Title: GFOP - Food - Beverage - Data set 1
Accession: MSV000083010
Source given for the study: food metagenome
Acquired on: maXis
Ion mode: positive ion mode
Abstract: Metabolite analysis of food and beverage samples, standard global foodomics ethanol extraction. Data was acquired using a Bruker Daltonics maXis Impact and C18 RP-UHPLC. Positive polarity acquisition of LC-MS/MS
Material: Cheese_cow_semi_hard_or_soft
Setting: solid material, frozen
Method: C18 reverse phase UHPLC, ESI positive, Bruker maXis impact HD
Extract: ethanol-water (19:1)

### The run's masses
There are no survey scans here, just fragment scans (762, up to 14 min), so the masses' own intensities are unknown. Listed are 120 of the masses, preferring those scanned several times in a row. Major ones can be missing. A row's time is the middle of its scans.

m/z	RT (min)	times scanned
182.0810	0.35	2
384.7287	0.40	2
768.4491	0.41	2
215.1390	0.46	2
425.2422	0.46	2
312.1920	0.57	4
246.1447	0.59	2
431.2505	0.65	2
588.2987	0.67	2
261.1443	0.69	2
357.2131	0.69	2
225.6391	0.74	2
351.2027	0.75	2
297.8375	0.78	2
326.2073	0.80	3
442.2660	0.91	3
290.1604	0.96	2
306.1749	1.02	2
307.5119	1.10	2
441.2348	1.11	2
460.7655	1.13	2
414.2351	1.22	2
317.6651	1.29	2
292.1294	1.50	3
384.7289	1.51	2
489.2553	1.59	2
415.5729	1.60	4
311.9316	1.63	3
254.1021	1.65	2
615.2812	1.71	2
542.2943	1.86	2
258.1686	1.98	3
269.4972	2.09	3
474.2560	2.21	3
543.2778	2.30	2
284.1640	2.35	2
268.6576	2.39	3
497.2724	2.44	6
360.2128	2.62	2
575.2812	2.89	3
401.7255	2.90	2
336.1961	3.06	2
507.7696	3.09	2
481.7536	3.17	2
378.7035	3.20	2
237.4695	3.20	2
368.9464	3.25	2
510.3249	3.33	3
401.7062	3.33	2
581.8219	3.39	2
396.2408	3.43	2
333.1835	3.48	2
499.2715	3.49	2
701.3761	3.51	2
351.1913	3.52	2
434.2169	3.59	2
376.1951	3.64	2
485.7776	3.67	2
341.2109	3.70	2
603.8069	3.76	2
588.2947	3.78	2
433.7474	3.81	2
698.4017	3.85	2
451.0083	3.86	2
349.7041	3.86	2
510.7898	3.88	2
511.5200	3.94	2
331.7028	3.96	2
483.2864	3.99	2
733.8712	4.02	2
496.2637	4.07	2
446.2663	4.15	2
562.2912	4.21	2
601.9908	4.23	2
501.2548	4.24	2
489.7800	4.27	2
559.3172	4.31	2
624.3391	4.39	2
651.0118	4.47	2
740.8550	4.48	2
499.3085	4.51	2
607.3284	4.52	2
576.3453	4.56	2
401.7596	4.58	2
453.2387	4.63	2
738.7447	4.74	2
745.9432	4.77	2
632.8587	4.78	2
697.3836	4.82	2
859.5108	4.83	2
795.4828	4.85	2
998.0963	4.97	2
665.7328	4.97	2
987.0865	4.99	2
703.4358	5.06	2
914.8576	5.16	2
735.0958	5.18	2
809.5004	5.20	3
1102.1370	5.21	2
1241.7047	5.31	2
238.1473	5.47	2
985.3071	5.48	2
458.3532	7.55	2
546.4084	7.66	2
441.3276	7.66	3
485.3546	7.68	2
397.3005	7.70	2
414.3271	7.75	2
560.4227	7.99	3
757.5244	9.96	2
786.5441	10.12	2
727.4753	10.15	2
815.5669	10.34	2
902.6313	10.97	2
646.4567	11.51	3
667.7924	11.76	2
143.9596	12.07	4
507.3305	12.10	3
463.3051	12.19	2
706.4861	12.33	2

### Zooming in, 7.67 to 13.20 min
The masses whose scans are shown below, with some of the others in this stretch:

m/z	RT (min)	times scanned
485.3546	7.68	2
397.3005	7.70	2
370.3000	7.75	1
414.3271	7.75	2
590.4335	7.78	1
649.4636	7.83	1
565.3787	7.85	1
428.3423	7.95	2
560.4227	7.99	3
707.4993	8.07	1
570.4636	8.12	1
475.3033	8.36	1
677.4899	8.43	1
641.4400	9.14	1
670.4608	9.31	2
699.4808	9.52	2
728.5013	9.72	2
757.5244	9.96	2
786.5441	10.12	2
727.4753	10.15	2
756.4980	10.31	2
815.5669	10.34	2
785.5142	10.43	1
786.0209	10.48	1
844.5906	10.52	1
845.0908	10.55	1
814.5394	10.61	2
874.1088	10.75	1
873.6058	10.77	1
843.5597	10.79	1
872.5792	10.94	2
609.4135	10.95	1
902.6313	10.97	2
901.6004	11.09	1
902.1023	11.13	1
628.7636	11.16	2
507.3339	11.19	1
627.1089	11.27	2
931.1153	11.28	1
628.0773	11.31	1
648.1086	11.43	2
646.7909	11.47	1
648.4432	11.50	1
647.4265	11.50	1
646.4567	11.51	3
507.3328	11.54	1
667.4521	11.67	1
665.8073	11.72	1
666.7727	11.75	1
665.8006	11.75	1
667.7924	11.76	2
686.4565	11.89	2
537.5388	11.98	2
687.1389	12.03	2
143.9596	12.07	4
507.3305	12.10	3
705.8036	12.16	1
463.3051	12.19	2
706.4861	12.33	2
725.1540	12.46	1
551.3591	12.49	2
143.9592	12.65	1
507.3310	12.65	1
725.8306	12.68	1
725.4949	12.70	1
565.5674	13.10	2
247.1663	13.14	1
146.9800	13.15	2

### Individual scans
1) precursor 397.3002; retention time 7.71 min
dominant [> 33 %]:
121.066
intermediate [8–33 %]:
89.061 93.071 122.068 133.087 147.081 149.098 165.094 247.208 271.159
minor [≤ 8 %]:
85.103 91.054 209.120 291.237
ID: Small ions: 91.054 C7H7+. Formula: undetermined. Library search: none.

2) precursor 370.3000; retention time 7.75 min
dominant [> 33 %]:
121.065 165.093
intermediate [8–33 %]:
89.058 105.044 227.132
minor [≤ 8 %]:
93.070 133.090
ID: Small ions: 121.065 C8H9O+, 105.044 C6H5N2+, 93.070 C7H9+. Formula: undetermined. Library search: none.

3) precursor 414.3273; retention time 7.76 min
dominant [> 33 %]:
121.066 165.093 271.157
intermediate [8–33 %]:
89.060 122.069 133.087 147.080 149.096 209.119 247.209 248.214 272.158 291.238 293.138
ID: Small ions: 133.087 C6H13O3+, 89.060 C4H9O2+. Formula: undetermined. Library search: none.

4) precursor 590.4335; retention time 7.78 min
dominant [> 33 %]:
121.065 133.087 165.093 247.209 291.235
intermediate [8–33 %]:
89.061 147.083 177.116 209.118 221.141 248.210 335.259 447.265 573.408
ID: Precursor loses NH3 to 573.408. Small ions: 121.065 C8H9O+. Formula: undetermined. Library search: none.

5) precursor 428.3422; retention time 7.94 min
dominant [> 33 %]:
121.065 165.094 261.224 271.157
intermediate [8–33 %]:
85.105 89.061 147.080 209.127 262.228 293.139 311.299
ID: Small ions: 121.065 C8H9O+, 89.061 C4H9O2+. Formula: undetermined. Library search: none.

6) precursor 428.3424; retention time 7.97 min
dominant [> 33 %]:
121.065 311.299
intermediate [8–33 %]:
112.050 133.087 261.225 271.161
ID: Small ions: 133.087 C6H13O3+, 121.065 C8H9O+, 112.050 C4H6N3O+. Formula: undetermined. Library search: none.

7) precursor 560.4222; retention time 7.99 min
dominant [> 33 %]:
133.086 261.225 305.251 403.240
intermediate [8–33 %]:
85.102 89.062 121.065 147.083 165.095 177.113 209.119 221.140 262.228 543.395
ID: Precursor loses NH3 to 543.395. Small ions: 133.086 C6H13O3+, 121.065 C8H9O+. Formula: undetermined. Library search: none.

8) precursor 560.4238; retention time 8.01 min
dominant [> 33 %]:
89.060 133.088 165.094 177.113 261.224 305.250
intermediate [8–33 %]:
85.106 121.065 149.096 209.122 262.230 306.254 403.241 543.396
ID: Precursor loses NH3 to 543.396. Small ions: 121.065 C8H9O+, 89.060 C4H9O2+. Formula: undetermined. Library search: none.

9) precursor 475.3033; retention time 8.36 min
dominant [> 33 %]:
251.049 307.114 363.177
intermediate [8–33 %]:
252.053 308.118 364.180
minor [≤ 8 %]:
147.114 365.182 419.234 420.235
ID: Ranked ion formulas (unconfirmed): C26H44NaO6+ 0.17. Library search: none.

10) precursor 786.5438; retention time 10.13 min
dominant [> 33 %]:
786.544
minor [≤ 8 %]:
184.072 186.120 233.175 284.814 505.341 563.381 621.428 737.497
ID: Best ion formula, uncertain: C44H78NNaO7P+. This ion alone may not settle the call.
Peaks: 786.544: precursor; 233.175: C12H25O4+

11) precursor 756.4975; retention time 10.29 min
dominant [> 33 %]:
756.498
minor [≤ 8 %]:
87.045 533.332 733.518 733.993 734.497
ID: Best ion formula, uncertain: C44H71NO7P+. This scan alone may not settle the call.

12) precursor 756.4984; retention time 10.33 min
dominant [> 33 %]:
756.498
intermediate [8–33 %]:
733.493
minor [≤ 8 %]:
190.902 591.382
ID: Best ion formula, uncertain: C44H71NO7P+. This scan alone may not settle the call.

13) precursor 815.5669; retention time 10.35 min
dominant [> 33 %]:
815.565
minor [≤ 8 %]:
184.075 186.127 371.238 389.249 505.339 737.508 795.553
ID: Best ion formula, uncertain: C45H81N2NaO7P+. This ion alone may not settle the call.
Peaks: 815.565: precursor; 371.238: C27H31O+; 186.127: C13H16N+; 184.075: C12H10NO+

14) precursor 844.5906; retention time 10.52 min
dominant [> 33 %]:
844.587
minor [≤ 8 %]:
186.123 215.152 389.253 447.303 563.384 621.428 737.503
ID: Best ion formula, uncertain: C49H83NO8P+. This scan alone may not settle the call.
Peaks: 844.587: precursor; 737.503: C41H72NO8P+•; 621.428: C36H62O6P+; 563.384: C33H56O5P+

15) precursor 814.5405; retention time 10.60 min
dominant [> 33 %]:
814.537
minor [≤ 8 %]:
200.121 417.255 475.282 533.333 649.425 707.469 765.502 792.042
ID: Best ion formula, uncertain: C47H77NO8P+. This scan alone may not settle the call.
Peaks: 814.537: precursor; 707.469: C43H66NO5P+•

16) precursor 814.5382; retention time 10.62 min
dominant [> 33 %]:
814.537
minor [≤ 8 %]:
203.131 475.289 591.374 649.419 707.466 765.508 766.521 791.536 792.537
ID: Best ion formula, uncertain: C47H77NO8P+. This scan alone may not settle the call.

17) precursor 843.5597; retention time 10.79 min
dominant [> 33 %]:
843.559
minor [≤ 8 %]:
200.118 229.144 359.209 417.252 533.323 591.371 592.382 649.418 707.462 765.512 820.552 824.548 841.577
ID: Best ion formula, uncertain: C46H81N2NaO8P+. This ion alone may not settle the call.
Peaks: 843.559: precursor; 765.512: C40H75N2NaO8P+ (C6H6 lost); 591.371: C27H57N2NaO8P+

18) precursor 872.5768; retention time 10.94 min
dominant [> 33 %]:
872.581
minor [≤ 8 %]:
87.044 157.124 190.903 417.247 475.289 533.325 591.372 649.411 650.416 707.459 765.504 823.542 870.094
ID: Best ion formula, uncertain: C50H83NO9P+. This scan alone may not settle the call.

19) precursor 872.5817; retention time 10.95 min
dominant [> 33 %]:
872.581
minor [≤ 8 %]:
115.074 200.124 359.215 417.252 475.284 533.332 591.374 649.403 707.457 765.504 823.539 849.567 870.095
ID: Best ion formula, uncertain: C50H83NO9P+. This scan alone may not settle the call.

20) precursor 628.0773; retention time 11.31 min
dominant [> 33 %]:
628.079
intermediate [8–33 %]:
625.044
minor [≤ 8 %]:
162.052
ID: Likely inorganic or metal-containing ion. This scan alone may not settle the call.

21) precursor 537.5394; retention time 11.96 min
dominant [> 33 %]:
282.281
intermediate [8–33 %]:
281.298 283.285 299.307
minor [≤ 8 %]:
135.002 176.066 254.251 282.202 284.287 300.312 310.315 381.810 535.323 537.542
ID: [M+H]+ of C34H68N2O2; a weak lead is N-[2-(hexadecanoylamino)ethyl]hexadecanamide, CCCCCCCCCCCCCCCC(=O)NCCNC(=O)CCCCCCCCCCCCCCC or something close to it. Likely class: Fatty Acyls.
Peaks: 299.307: C18H39N2O+; 282.281: C18H36NO+

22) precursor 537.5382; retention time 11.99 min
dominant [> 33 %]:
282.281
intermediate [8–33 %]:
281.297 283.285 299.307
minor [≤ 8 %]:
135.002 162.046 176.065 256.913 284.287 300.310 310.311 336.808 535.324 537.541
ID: [M+H]+ of C34H68N2O2; a weak lead is N-[2-(hexadecanoylamino)ethyl]hexadecanamide, CCCCCCCCCCCCCCCC(=O)NCCNC(=O)CCCCCCCCCCCCCCC or something close to it.
Peaks: 537.541: precursor; 299.307: C18H39N2O+; 282.281: C18H36NO+; 281.297: C18H37N2+

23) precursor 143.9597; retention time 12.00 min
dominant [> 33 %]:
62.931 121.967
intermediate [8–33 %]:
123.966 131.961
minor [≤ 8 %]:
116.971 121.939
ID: Likely inorganic or metal-containing ion.

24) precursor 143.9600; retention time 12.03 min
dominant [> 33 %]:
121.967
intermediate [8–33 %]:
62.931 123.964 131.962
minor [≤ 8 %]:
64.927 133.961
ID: Likely inorganic or metal-containing ion.

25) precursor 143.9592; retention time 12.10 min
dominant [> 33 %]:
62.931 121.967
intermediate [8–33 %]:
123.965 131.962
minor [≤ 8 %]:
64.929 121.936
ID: Likely inorganic or metal-containing ion.

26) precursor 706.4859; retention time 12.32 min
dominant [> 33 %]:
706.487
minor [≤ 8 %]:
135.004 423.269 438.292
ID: Best ion formula, uncertain: C37H71NO9P+. What was isolated is the M+2 isotope of that ion.

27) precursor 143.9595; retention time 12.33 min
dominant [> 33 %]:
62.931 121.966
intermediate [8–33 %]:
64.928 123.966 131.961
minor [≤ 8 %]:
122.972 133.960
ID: Likely inorganic or metal-containing ion.

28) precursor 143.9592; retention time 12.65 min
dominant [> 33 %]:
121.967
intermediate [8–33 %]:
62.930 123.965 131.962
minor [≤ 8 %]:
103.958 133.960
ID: Likely inorganic or metal-containing ion.

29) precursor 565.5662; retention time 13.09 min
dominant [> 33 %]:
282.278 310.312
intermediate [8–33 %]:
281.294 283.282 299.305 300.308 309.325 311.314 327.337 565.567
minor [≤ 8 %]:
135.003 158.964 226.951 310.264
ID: [M+H]+ of C36H72N2O2; a weak lead is N-[2-(hexadecanoylamino)ethyl]octadecanamide, CCCCCCCCCCCCCCCCCC(=O)NCCNC(=O)CCCCCCCCCCCCCCC or something close to it. Likely class: Fatty Acyls.
Peaks: 565.567: precursor; 327.337: C20H43N2O+; 310.312: C20H40NO+; 309.325: C20H41N2+; 299.305: C18H39N2O+; 282.278: C18H36NO+; 281.294: C18H37N2+

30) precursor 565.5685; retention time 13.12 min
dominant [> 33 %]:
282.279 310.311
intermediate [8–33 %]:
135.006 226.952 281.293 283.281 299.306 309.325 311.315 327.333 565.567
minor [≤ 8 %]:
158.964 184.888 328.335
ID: Best ion formula, uncertain: C36H73N2O2+. This scan alone may not settle the call.
Peaks: 565.567: precursor; 310.311: C20H40NO+; 309.325: C20H41N2+; 299.306: C18H39N2O+; 282.279: C18H36NO+; 281.293: C18H37N2+
Structure candidates for C36H72N2O2 [M+H]+, most likely first: N-[2-(hexadecanoylamino)ethyl]octadecanamide, CCCCCCCCCCCCCCCCCC(=O)NCCNC(=O)CCCCCCCCCCCCCCC: 19%; N-[4-(hexadecanoylamino)butyl]hexadecanamide, CCCCCCCCCCCCCCCC(=O)NCCCCNC(=O)CCCCCCCCCCCCCCC: 11%; other: 70%

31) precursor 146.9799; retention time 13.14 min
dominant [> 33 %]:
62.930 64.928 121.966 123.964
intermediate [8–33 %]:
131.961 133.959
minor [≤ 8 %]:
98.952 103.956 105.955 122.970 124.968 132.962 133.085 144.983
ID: Likely inorganic or metal-containing ion.

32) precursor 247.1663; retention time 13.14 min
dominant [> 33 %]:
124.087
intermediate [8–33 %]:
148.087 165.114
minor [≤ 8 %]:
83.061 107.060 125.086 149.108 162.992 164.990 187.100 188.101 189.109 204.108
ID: Best ion formula, uncertain: C12H19N6+.
Peaks: 165.114: C8H13N4+ (C4H6N2 lost); 148.087: C8H10N3+ (C4H9N3 lost); 124.087: C6H10N3+; 107.060: C6H7N2+; 83.061: C4H7N2+

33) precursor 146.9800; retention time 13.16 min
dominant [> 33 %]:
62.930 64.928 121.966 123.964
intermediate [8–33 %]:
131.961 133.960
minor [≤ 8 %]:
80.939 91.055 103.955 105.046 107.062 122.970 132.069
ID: Likely inorganic or metal-containing ion.

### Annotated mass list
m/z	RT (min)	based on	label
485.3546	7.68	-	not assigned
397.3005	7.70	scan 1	not assigned
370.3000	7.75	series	likely an ethoxylated polymer, in a series with steps of C2H4O
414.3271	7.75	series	likely an ethoxylated polymer, in a series with steps of C2H4O
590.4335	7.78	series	likely an ethoxylated polymer, in a series with steps of C2H4O
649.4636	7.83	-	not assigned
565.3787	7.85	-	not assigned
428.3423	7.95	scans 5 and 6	not assigned
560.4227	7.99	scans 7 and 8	not assigned
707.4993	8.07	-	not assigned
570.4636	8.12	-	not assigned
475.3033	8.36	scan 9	not assigned
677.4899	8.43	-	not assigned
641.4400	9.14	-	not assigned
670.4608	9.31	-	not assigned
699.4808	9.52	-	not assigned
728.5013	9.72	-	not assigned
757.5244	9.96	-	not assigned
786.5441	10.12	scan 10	tentatively C44H78NNaO7P+
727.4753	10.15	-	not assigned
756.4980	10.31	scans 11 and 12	tentatively C44H71NO7P+
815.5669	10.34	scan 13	tentatively C45H81N2NaO7P+
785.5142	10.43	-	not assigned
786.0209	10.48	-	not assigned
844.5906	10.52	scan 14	tentatively C49H83NO8P+
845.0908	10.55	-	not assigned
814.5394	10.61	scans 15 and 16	tentatively C47H77NO8P+
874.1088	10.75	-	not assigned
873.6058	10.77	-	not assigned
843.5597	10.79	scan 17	tentatively C46H81N2NaO8P+
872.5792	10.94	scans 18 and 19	tentatively C50H83NO9P+
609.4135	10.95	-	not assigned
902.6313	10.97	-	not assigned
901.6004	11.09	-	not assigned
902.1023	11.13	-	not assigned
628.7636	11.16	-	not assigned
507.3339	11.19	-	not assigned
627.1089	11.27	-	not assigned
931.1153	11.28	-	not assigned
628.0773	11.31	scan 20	probably an inorganic or metal-containing ion
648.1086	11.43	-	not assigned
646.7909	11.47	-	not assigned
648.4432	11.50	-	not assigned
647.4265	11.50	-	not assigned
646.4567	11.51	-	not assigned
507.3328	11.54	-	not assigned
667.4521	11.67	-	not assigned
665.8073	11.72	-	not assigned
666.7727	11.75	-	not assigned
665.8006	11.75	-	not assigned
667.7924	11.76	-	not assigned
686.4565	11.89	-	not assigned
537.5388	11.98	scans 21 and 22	tentatively N-[2-(hexadecanoylamino)ethyl]hexadecanamide or an isomer, C34H68N2O2 [M+H]+, usually a lab contaminant
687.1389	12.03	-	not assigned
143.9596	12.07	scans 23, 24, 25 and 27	probably an inorganic or metal-containing ion
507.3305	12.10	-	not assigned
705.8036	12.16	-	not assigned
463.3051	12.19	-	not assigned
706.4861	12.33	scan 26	perhaps an isotope peak of C37H71NO9P+
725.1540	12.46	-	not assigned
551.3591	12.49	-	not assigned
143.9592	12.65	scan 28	probably an inorganic or metal-containing ion
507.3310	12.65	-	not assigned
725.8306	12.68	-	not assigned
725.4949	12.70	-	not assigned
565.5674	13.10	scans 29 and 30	tentatively N-[2-(hexadecanoylamino)ethyl]octadecanamide or an isomer, C36H72N2O2 [M+H]+, usually a lab contaminant
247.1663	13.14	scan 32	tentatively C12H19N6+
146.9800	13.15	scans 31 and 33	probably an inorganic or metal-containing ion